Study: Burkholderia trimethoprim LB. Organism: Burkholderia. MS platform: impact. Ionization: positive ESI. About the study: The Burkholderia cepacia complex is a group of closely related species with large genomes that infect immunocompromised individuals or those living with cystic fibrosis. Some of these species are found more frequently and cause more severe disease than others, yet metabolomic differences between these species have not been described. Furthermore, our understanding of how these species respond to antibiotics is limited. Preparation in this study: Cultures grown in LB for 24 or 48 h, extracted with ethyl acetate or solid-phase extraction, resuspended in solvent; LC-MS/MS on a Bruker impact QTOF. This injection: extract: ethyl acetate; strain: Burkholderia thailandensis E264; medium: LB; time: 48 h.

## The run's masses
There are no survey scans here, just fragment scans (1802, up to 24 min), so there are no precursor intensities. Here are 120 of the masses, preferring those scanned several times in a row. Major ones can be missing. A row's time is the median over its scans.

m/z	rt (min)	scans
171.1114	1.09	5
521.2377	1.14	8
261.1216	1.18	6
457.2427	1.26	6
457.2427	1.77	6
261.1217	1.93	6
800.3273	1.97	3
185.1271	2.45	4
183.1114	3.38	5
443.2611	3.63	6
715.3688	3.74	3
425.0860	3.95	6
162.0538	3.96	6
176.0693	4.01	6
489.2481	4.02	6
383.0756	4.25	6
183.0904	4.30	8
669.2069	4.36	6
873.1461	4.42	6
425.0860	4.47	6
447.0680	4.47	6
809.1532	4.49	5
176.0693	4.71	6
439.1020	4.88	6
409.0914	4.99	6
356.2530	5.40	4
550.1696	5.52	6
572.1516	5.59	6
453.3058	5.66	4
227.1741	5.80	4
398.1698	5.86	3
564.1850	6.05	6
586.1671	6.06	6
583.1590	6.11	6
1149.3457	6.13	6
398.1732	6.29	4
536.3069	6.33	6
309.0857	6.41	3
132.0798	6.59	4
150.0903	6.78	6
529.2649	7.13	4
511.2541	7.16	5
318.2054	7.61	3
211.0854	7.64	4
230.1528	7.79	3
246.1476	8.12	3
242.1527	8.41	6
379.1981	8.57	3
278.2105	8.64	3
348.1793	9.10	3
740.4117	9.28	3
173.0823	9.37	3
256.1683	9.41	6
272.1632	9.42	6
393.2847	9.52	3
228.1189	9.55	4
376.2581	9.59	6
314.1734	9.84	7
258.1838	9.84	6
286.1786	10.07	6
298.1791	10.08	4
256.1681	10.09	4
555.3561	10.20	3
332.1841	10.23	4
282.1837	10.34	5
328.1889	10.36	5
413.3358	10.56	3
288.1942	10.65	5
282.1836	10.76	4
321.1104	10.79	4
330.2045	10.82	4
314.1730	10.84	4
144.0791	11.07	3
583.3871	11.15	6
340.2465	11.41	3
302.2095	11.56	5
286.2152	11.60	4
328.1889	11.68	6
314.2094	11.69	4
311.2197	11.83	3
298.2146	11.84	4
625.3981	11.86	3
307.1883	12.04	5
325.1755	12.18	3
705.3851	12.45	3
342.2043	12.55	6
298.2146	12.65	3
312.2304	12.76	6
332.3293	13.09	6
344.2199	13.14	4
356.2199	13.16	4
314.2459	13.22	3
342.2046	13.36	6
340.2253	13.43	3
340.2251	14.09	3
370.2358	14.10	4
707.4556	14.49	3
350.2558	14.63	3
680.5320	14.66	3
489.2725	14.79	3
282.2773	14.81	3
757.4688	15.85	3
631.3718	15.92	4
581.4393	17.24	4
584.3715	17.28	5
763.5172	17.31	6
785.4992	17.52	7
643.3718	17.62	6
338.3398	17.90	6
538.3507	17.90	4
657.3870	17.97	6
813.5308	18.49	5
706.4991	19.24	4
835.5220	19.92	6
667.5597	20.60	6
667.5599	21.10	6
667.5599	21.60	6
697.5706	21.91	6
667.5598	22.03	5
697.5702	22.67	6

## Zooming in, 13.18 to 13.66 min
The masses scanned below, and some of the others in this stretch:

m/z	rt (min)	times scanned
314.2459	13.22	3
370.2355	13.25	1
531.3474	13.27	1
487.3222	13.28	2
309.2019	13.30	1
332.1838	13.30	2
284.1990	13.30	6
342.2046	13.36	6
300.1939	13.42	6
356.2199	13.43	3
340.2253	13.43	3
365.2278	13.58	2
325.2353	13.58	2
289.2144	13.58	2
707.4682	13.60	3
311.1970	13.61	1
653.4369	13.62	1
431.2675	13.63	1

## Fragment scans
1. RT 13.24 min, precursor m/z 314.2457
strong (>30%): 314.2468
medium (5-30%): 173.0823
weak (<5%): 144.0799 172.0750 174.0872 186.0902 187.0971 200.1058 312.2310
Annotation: Fragments: 200.1058 C13H14NO+, 186.0902 C12H12NO+, 172.0750 C11H10NO+, 144.0799 C10H10N+. [M+H]+ of C21H31NO; a weak lead is 3-methyl-2-undecyl-1H-quinolin-4-one, CCCCCCCCCCCc1[nH]c2ccccc2c(=O)c1C or something close to it.

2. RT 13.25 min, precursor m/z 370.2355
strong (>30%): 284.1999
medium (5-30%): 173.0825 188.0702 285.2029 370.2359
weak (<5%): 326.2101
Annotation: Ion formula probably C23H32NO3+. Another ion of the same compound would help confirm this.

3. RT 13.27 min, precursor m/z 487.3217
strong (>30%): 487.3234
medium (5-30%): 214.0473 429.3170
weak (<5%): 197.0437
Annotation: Ion formula probably C24H48NaO8+.
Ranked candidates for C24H48O8 [M+Na]+: 3,6,9,12,15,18-Hexaoxatriacontanoic acid, CCCCCCCCCCCCOCCOCCOCCOCCOCCOCC(=O)O, p=0.12; other, p=0.88

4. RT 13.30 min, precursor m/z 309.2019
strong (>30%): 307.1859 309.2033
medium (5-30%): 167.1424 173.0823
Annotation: Ion formula probably C16H30NaO4+.

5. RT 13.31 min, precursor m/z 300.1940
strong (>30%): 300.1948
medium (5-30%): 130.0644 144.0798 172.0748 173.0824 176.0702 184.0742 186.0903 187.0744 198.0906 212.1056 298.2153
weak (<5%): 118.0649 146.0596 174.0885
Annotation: Assigned product ions: 212.1056 C14H14NO+, 198.0906 C13H12NO+, 186.0903 C12H12NO+, 176.0702 C10H10NO2+, 172.0748 C11H10NO+, 144.0798 C10H10N+. Level 3: C19H25NO2 | [M+H]+ | [n+]1([O-])c(CC=CCCCCCC)c(C)c(O)c2ccccc21 or isomer

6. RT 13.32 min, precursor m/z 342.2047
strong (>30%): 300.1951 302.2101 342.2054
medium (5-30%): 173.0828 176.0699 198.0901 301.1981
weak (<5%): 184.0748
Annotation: Fragment formulas: 300.1951 C19H26NO2+, 198.0901 C13H12NO+. Composition C21H28NO3+; not identified further.

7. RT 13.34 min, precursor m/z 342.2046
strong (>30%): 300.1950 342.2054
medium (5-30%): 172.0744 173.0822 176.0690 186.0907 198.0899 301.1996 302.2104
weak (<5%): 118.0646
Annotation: Composition C21H28NO3+; not identified further. Likely class: Quinolines and derivatives.

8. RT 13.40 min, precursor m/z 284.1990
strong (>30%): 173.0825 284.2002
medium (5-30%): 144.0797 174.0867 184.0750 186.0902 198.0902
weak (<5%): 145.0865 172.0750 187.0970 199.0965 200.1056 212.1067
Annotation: Assigned product ions: 186.0902 C12H12NO+, 184.0750 C12H10NO+, 144.0797 C10H10N+. Composition C19H26NO+; not identified further. Likely class: Quinolines and derivatives.

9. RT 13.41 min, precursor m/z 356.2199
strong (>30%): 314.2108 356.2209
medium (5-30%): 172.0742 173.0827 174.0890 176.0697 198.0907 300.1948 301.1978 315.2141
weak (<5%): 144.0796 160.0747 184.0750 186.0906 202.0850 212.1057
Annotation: Assigned product ions: 314.2108 C20H28NO2+, 300.1948 C19H26NO2+, 198.0907 C13H12NO+, 172.0742 C11H10NO+. Composition C22H30NO3+; not identified further.

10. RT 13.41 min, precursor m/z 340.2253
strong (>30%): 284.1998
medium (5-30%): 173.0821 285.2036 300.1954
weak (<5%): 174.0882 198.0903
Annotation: Peaks explained: 300.1954 C19H26NO2+, 284.1998 C19H26NO+. Ion formula probably C22H30NO2+.
Ranked candidates for C22H29NO2 [M+H]+: [3-methyl-2-[(E)-non-2-enyl]quinolin-4-yl] propanoate, CCCCCCC=CCc1nc2ccccc2c(OC(=O)CC)c1C, p=0.12; C#CCOCCCCCCCCCc1cc(=O)c2ccccc2n1C (in silico), p=0.04; other, p=0.84

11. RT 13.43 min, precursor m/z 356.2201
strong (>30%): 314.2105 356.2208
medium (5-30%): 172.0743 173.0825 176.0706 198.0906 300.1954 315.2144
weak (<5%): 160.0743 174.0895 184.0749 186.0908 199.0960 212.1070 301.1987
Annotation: Fragment formulas: 314.2105 C20H28NO2+, 300.1954 C19H26NO2+, 198.0906 C13H12NO+. Composition C22H30NO3+; not identified further.

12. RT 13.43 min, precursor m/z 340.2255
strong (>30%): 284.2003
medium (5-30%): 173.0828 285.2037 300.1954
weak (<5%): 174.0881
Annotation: Fragments: 300.1954 C19H26NO2+, 284.2003 C19H26NO+. Ion formula probably C22H30NO2+.
Ranked candidates for C22H29NO2 [M+H]+: [3-methyl-2-[(E)-non-2-enyl]quinolin-4-yl] propanoate, CCCCCCC=CCc1nc2ccccc2c(OC(=O)CC)c1C, p=0.12; C#CCOCCCCCCCCCc1cc(=O)c2ccccc2n1C (in silico), p=0.04; other, p=0.84

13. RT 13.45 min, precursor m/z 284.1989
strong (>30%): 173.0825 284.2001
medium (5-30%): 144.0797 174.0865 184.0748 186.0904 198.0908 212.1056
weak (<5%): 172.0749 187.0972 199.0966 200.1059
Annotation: [M+H]+ of C19H25NO; best candidate, uncertain: 3-methyl-2-[(E)-non-2-enyl]-1H-quinolin-4-one, CCCCCCC=CCc1[nH]c2ccccc2c(=O)c1C.
Ranked candidates for C19H25NO [M+H]+: 3-methyl-2-[(E)-non-2-enyl]-1H-quinolin-4-one, CCCCCCC=CCc1[nH]c2ccccc2c(=O)c1C, p=0.62; 2-methyl-3-[(Z)-non-2-enyl]-1H-quinolin-4-one, CCCCCCC=CCc1c(C)[nH]c2ccccc2c1=O, p=0.06; other, p=0.32

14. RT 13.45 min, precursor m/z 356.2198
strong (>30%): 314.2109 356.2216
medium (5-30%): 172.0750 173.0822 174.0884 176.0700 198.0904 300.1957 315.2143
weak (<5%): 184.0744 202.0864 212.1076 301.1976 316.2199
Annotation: Assigned product ions: 314.2109 C20H28NO2+, 198.0904 C13H12NO+, 176.0700 C10H10NO2+, 172.0750 C11H10NO+. Composition C22H30NO3+; not identified further.

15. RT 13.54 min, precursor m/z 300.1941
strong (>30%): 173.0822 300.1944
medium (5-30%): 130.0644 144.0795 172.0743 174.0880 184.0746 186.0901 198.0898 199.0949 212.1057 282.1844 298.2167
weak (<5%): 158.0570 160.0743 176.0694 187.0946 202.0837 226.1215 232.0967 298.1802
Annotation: Assigned product ions: 212.1057 C14H14NO+, 198.0898 C13H12NO+, 186.0901 C12H12NO+, 172.0743 C11H10NO+. Composition C19H26NO2+; not identified further. Likely class: Quinolines and derivatives.

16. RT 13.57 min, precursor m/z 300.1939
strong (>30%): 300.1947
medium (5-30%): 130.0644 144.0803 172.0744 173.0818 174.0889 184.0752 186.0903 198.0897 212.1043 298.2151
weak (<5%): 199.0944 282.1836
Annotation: Assigned product ions: 198.0897 C13H12NO+, 186.0903 C12H12NO+. Likely formula C19H25NO2 ([M+H]+, ion C19H26NO2+). Likely class: Quinolines and derivatives.
Ranked candidates for C19H25NO2 [M+H]+: 1-hydroxy-3-methyl-2-[(E)-non-2-enyl]quinolin-4-one, CCCCCCC=CCc1c(C)c(=O)c2ccccc2n1O, p=0.34; other, p=0.66

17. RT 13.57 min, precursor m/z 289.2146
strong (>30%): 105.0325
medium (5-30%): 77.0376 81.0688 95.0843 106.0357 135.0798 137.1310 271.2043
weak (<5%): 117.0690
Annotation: Assigned product ions: 271.2043 C19H27O+, 135.0798 C9H11O+, 105.0325 C7H5O+. Likely formula C19H28O2 ([M+H]+, ion C19H29O2+).
Ranked candidates for C19H28O2 [M+H]+: 2-methyl-1-phenyldodecane-1,3-dione, CCCCCCCCCC(=O)C(C)C(=O)c1ccccc1, p=0.10; other, p=0.90

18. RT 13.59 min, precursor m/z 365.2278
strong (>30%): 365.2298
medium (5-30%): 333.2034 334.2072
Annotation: Likely formula C19H34O5 ([M+Na]+, ion C19H34NaO5+).

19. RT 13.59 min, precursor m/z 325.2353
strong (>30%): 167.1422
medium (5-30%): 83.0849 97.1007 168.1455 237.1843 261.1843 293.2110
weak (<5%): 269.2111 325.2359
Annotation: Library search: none. Tentative formulas, best first: C19H33O4+, score 0.75. The first would be C19H32O4 as [M+H]+. Under C19H33O4+: fragments: 261.1843 C17H25O2+, 237.1843 C15H25O2+, 167.1422 C11H19O+, 97.1007 C7H13+, 83.0849 C6H11+.

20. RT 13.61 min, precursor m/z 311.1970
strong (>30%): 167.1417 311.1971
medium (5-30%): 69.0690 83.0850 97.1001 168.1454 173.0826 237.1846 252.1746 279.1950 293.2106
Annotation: Elutes with scan 17, and together they fit one molecule, C19H28O2, as [M+H]+ there and [M+Na]+ here. So this ion is probably C19H28NaO2+.

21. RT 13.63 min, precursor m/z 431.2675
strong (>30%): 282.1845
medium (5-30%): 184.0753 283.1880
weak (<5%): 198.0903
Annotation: Fragment formulas: 282.1845 C19H24NO+, 198.0903 C13H12NO+, 184.0753 C12H10NO+. Ion formula probably C28H35N2O2+.

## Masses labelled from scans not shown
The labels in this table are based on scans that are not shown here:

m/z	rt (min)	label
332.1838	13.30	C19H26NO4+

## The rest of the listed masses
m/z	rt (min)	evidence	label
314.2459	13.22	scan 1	tentatively 3-methyl-2-undecyl-1H-quinolin-4-one or an isomer, C21H31NO [M+H]+
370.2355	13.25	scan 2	tentatively C23H32NO3+
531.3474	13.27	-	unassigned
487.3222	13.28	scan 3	tentatively C24H48NaO8+
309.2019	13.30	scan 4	tentatively C16H30NaO4+
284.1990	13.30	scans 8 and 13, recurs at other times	tentatively 3-methyl-2-[(E)-non-2-enyl]-1H-quinolin-4-one, C19H25NO [M+H]+ (perhaps background, or a peak's tail)
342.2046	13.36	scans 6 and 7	C21H28NO3+
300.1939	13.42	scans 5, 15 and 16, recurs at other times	tentatively CCCCCCC=CCc1c(C)c(O)c2ccccc2[n+]1[O-] or an isomer, C19H25NO2 [M+H]+ (perhaps background, or a peak's tail)
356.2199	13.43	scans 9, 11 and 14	C22H30NO3+
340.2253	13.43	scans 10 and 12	tentatively C22H30NO2+
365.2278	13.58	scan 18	probably C19H34O5 [M+Na]+
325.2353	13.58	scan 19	unassigned
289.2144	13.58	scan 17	probably C19H28O2 [M+H]+
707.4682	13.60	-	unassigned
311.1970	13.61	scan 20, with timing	probably [M+Na]+ of the molecule that gives 289.2144 (C19H28O2)
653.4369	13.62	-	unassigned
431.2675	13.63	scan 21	tentatively C28H35N2O2+

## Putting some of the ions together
- At 13.58 min, 2 masses probably come from one molecule, C19H28O2: 289.2144 [M+H]+ and 311.1970 [M+Na]+.